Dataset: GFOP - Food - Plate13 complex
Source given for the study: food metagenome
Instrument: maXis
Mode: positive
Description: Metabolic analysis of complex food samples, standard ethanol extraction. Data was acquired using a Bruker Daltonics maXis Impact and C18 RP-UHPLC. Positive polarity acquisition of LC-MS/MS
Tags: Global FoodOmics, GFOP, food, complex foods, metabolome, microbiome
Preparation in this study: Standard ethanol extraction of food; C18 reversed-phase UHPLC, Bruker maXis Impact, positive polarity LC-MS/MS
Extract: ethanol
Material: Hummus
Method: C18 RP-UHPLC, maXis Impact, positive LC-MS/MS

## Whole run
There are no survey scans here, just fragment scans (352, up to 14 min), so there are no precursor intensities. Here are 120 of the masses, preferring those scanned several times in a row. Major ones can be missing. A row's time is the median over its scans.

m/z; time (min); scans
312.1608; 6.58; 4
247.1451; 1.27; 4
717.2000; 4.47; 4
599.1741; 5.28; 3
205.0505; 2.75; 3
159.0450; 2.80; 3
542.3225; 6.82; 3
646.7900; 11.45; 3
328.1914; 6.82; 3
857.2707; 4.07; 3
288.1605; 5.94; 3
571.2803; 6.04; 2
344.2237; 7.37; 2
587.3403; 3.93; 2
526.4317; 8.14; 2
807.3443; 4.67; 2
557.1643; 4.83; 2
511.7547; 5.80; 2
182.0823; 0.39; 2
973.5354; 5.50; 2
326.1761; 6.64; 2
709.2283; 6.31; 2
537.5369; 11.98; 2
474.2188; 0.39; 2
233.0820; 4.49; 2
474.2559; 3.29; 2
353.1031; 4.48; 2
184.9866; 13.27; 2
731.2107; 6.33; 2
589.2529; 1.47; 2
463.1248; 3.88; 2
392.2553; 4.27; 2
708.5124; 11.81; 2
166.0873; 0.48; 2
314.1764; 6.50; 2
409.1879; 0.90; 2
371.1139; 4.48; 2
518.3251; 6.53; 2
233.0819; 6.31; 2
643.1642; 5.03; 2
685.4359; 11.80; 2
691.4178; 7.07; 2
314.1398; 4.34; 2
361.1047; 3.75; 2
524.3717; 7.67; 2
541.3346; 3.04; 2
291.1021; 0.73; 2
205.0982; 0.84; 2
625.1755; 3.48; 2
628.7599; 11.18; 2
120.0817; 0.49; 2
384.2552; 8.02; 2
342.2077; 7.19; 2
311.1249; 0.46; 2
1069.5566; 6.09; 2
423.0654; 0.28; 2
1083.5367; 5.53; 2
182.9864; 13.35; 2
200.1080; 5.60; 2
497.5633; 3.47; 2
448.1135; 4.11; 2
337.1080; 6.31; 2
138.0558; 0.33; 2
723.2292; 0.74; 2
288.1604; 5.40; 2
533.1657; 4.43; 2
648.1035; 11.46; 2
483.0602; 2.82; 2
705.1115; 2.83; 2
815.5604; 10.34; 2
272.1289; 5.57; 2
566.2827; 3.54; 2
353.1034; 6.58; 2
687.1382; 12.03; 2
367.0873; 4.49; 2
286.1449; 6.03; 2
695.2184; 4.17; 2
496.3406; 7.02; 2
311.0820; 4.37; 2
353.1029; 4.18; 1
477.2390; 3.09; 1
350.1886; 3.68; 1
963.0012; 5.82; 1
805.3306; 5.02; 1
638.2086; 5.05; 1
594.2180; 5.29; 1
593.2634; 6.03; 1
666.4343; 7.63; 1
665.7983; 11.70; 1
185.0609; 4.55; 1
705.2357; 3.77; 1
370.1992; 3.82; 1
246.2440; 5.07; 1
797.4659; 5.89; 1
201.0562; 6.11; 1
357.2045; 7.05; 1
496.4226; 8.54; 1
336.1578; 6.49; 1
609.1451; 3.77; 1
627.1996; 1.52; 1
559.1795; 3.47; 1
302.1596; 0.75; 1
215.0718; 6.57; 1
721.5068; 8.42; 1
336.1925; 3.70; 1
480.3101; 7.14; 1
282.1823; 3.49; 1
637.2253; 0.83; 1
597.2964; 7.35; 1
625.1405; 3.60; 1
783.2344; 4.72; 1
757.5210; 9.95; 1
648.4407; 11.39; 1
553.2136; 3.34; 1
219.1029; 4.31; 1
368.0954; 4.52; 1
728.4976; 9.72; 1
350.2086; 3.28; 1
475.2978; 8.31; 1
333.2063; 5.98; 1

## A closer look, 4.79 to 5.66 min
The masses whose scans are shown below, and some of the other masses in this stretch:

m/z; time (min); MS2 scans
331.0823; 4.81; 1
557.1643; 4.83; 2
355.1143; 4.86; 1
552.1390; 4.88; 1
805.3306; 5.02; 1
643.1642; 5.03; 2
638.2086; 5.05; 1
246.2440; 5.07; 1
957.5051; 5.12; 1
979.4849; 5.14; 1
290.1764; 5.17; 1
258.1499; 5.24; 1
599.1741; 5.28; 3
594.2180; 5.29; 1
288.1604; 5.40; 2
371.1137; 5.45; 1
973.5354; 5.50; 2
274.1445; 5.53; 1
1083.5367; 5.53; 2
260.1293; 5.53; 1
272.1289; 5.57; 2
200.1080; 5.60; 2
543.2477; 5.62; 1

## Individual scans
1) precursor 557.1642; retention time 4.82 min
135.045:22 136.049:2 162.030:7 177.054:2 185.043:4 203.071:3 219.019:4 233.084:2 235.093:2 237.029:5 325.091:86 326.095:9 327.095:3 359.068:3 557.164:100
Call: [M+Na]+ of C26H30O12; a weak lead is COc1cc(OC2OCC3C(c4ccc5c(c4)OCO5)OCC23)ccc1OC1OC(CO)C(O)C(O)C1O or something close to it. (p = 0.68).
Peak formulas, by exact mass:
  135.045 = C8H7O2+
  185.043 = C6H10NaO5+
  325.091 = C13H18NaO8+
  557.164 = C26H30NaO12+ (precursor)

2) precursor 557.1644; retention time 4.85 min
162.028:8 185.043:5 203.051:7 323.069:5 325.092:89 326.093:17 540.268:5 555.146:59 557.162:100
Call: Formula candidates: C23H29N2O14+ 0.17.

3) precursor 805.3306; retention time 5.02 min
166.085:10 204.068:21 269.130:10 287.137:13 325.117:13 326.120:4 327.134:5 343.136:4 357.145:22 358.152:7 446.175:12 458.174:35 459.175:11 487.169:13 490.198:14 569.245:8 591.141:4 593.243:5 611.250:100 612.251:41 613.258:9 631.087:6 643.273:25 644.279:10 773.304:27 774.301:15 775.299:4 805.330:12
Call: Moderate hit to Ep-PxB-5, C=CC1=C(C)C(=Cc2[nH]c(C3c4[nH]c(Cc5[nH]c(C=O)c(C)c5CCOC5OC(CO)C(O)C(O)C5O)c(C)c4C(=O)C3C(=O)OC)c(CCC(=O)O)c2C)NC1=O; C41H48N4O13 as [M+H]+. The formula is firmer than the structure.
Peak formulas, by exact mass:
  204.068 = C11H10NO3+
  269.130 = C16H17N2O2+
  287.137 = C11H19N4O5+
  325.117 = C13H17N4O6+
  357.145 = C19H21N2O5+
  446.175 = C25H24N3O5+
  458.174 = C26H24N3O5+
  487.169 = C19H27N4O11+
  773.304 = C40H45N4O12+ loss of CH4O
  805.330 = C41H49N4O13+ (precursor)

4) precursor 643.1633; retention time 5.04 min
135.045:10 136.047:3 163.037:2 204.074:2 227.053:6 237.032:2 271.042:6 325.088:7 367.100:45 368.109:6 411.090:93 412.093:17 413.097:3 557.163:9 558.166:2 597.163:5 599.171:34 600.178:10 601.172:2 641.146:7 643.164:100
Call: No annotation.

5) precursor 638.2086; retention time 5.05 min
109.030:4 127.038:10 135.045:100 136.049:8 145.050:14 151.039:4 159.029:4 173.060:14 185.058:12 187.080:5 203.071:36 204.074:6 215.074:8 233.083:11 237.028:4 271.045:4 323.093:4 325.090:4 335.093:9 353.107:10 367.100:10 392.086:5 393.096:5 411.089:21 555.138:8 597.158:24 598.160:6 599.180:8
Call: Ion C29H36NO15+, likely [M+NH4]+ of C29H32O15; structure open. Another ion of the same compound would help confirm this. (p = 0.89).
Peak formulas, by exact mass:
  135.045 = C8H7O2+
  145.050 = C6H9O4+
  173.060 = C11H9O2+
  203.071 = C12H11O3+
  233.083 = C13H13O4+
  271.045 = C11H11O8+
  323.093 = C19H15O5+
  335.093 = C20H15O5+
  392.086 = C14H18NO12+
  555.138 = C24H27O15+ loss of C5H9N

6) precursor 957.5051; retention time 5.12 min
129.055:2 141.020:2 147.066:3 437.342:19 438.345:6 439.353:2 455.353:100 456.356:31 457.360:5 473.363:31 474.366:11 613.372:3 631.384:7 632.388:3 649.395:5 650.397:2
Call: Ion C48H77O19+, likely [M+H]+ of C48H76O19; structure open. (p = 0.98).
Peak formulas, by exact mass:
  437.342 = C30H45O2+
  455.353 = C30H47O3+
  473.363 = C30H49O4+
  649.395 = C36H57O10+

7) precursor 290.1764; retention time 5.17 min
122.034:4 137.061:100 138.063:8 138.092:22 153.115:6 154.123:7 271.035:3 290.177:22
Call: The ion is C17H24NO3+. (p = 0.99). Class: Phenols.
Peak formulas, by exact mass:
  137.061 = C8H9O2+
  138.092 = C8H12NO+
  290.177 = C17H24NO3+ (precursor)

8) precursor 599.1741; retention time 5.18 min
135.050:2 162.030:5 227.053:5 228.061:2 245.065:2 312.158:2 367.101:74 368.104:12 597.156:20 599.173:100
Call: Ion C28H32NaO13+, likely [M+Na]+ of C28H32O13; structure open. (p = 0.88).
Peak formulas, by exact mass:
  227.053 = C8H12NaO6+
  367.101 = C15H20NaO9+
  599.173 = C28H32NaO13+ (precursor)

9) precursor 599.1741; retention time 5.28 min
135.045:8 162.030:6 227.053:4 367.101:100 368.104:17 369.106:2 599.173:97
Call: Ion C28H32NaO13+, likely [M+Na]+ of C28H32O13; structure open. (p = 0.89).
Peak formulas, by exact mass:
  135.045 = C8H7O2+
  367.101 = C15H20NaO9+
  599.173 = C28H32NaO13+ (precursor)

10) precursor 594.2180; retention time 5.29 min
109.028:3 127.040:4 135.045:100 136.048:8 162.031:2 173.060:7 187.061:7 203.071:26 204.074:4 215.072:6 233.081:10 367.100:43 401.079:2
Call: Appears at about the same time as scan 8, and together they fit one molecule, C28H32O13, as [M+Na]+ there and [M+NH4]+ here. So this ion is probably C28H36NO13+.
Peak formulas, by exact mass:
  135.045 = C8H7O2+
  173.060 = C11H9O2+
  187.061 = C8H11O5+
  203.071 = C12H11O3+
  215.072 = C13H11O3+
  233.081 = C13H13O4+

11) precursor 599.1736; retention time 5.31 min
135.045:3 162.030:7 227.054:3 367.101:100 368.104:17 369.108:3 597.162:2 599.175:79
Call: Ion C28H32NaO13+, likely [M+Na]+ of C28H32O13; structure open. (p = 0.89).
Peak formulas, by exact mass:
  367.101 = C15H20NaO9+
  599.175 = C28H32NaO13+ (precursor)

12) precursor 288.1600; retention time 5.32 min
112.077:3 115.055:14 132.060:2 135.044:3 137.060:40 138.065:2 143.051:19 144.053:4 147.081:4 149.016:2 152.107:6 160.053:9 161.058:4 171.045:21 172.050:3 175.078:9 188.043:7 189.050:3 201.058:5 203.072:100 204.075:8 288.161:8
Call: The ion is C17H22NO3+. (p = 1.00). Class: Phenols.
Peak formulas, by exact mass:
  115.055 = C9H7+
  137.060 = C8H9O2+
  143.051 = C10H7O+
  171.045 = C11H7O2+
  203.072 = C12H11O3+ loss of C5H11N
  288.161 = C17H22NO3+ (precursor)

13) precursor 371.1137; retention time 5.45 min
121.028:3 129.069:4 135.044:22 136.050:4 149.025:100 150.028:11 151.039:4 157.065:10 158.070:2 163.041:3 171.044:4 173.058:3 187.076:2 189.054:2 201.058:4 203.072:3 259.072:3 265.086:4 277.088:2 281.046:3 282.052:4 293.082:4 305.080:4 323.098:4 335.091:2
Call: Ion C20H19O7+, likely [M+H]+ of C20H18O7; structure open. (p = 0.90). Class: Furanoid lignans.
Candidates for C20H18O7 [M+H]+, with the chance of each:
  Sesaminone, O=C(c1ccc2c(c1)OCO2)C1COC(c2ccc3c(c2)OCO3)C1CO: 15%
  4-Hydroxysesamin, OC1OC(c2ccc3c(c2)OCO3)C2COC(c3ccc4c(c3)OCO4)C12: 9%
  paulownin, OC12COC(c3ccc4c(c3)OCO4)C1COC2c1ccc2c(c1)OCO2: 7%
  OC1OCC2C(c3ccc4c(c3)OCO4)OC(c3ccc4c(c3)OCO4)C12: 3%
  OC1(c2ccc3c(c2)OCO3)OCC2C(c3ccc4c(c3)OCO4)OCC21 (in silico): 3%
  not listed: 63%
Peak formulas, by exact mass:
  135.044 = C8H7O2+
  149.025 = C8H5O3+
  157.065 = C11H9O+

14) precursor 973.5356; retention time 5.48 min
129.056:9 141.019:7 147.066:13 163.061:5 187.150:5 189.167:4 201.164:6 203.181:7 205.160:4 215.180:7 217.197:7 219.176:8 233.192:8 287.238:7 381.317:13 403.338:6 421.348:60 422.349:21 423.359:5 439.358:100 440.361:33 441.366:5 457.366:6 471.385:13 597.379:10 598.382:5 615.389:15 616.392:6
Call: Ion C49H81O19+, likely [M+H]+ of C49H80O19; structure open. (p = 0.99). Class: Organooxygen compounds.
Peak formulas, by exact mass:
  129.056 = C6H9O3+
  141.019 = C6H5O4+
  147.066 = C6H11O4+
  163.061 = C6H11O5+
  187.150 = C14H19+
  201.164 = C15H21+
  203.181 = C15H23+
  205.160 = C14H21O+
  215.180 = C16H23+
  217.197 = C16H25+
  219.176 = C15H23O+
  233.192 = C16H25O+
  287.238 = C20H31O+
  381.317 = C27H41O+
  403.338 = C30H43+
  421.348 = C30H45O+
  439.358 = C30H47O2+
  471.385 = C31H51O3+
  597.379 = C36H53O7+
  615.389 = C36H55O8+

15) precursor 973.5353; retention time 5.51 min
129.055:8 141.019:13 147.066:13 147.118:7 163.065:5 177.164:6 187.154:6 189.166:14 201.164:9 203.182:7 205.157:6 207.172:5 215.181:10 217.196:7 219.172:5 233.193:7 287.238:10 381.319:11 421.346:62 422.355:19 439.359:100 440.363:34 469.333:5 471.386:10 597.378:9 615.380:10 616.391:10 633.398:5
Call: Ion C49H81O19+, likely [M+H]+ of C49H80O19; structure open. (p = 0.97).
Peak formulas, by exact mass:
  129.055 = C6H9O3+
  141.019 = C6H5O4+
  147.066 = C6H11O4+
  147.118 = C11H15+
  177.164 = C13H21+
  201.164 = C15H21+
  215.181 = C16H23+
  217.196 = C16H25+
  233.193 = C16H25O+
  287.238 = C20H31O+
  381.319 = C27H41O+
  421.346 = C30H45O+
  422.355 = C30H46O+•
  439.359 = C30H47O2+
  469.333 = C30H45O4+
  471.386 = C31H51O3+
  615.380 = C32H55O11+

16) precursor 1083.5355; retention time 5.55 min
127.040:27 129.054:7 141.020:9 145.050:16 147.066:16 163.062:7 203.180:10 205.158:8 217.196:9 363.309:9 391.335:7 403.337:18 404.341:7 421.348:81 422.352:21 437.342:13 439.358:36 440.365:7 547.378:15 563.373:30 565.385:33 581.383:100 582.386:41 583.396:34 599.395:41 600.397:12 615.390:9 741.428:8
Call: Small ions: 141.020 C6H5O4+, 127.040 C6H7O3+.

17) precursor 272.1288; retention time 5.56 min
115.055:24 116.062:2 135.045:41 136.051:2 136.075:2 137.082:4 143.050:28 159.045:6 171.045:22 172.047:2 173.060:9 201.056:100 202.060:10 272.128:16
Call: Piperyline, C16H17NO3, [M+H]+, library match (level 2). SMILES O=C(C=CC=Cc1ccc2c(c1)OCO2)N1CCCC1. (Organoheterocyclic compounds / Benzodioxoles).
Peak formulas, by exact mass:
  115.055 = C9H7+
  135.045 = C8H7O2+
  143.050 = C10H7O+
  159.045 = C10H7O2+
  171.045 = C11H7O2+
  173.060 = C11H9O2+ (*C=CC=Cc1ccc2c(c1)OCO2)
  201.056 = C12H9O3+ (*C(=O)C=CC=Cc1ccc2c(c1)OCO2)
  272.128 = C16H18NO3+ (precursor)

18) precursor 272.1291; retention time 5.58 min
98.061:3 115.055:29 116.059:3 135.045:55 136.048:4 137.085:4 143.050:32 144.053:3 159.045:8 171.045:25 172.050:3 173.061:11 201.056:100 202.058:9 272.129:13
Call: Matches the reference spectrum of Piperyline. Formula C16H17NO3, ion [M+H]+, structure O=C(C=CC=Cc1ccc2c(c1)OCO2)N1CCCC1. Compound class: Organoheterocyclic compounds > Benzodioxoles.
Peak formulas, by exact mass:
  98.061 = C5H8NO+ (*C(=O)N1CCCC1)
  115.055 = C9H7+
  135.045 = C8H7O2+
  143.050 = C10H7O+
  159.045 = C10H7O2+
  171.045 = C11H7O2+
  173.061 = C11H9O2+ (*C=CC=Cc1ccc2c(c1)OCO2)
  201.056 = C12H9O3+ (*C(=O)C=CC=Cc1ccc2c(c1)OCO2)
  272.129 = C16H18NO3+ (precursor)

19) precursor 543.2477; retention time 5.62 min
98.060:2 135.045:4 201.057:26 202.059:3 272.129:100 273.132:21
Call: Appears at about the same time as scan 17, and the two masses fit one molecule, C16H17NO3, as [M+H]+ there and [2M+H]+ here. So this ion is probably C32H35N2O6+.
Peak formulas, by exact mass:
  135.045 = C8H7O2+
  201.057 = C12H9O3+
  272.129 = C16H18NO3+

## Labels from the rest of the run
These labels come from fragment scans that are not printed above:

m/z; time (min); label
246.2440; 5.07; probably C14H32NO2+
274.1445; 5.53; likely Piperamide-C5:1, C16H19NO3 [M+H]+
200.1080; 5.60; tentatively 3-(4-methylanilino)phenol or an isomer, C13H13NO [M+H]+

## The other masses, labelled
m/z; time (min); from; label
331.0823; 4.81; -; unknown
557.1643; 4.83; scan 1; tentatively COc1cc(OC2OCC3C(c4ccc5c(c4)OCO5)OCC23)ccc1OC1OC(CO)C(O)C(O)C1O or an isomer, C26H30O12 [M+Na]+
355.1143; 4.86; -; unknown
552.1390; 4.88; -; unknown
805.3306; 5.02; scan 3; tentatively Ep-PxB-5 or an isomer, C41H48N4O13 [M+H]+
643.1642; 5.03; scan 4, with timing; probably [M+Na]+ of the molecule that gives 638.2086 (C29H32O15)
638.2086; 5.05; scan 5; probably C29H32O15 [M+NH4]+
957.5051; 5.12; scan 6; probably C48H76O19 [M+H]+
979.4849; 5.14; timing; probably [M+Na]+ of the molecule that gives 957.5051 (C48H76O19)
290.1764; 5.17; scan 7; C17H24NO3+
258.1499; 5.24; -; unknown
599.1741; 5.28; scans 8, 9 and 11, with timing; probably [M+Na]+ of the molecule that gives 594.2180 (C28H32O13)
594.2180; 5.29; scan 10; probably C28H32O13 [M+NH4]+
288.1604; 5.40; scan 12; C17H22NO3+
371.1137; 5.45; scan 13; probably C20H18O7 [M+H]+
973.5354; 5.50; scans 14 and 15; probably C49H80O19 [M+H]+
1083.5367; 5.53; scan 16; unknown
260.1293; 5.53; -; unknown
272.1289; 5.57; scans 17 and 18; putatively Piperyline, C16H17NO3 [M+H]+
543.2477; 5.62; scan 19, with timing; probably [2M+H]+ of the molecule that gives 272.1289 (putatively Piperyline)

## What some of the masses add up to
- At 5.05 min, 2 masses probably come from one molecule, C29H32O15: 638.2086 [M+NH4]+ and 643.1642 [M+Na]+.
- At 5.12 min, 2 masses probably come from one molecule, C48H76O19: 957.5051 [M+H]+ and 979.4849 [M+Na]+.
- At 5.29 min, 2 masses probably come from one molecule, C28H32O13: 594.2180 [M+NH4]+ and 599.1741 [M+Na]+.
- At 5.57 min, 2 masses probably come from one molecule, putatively Piperyline (C16H17NO3): 272.1289 [M+H]+ and 543.2477 [2M+H]+.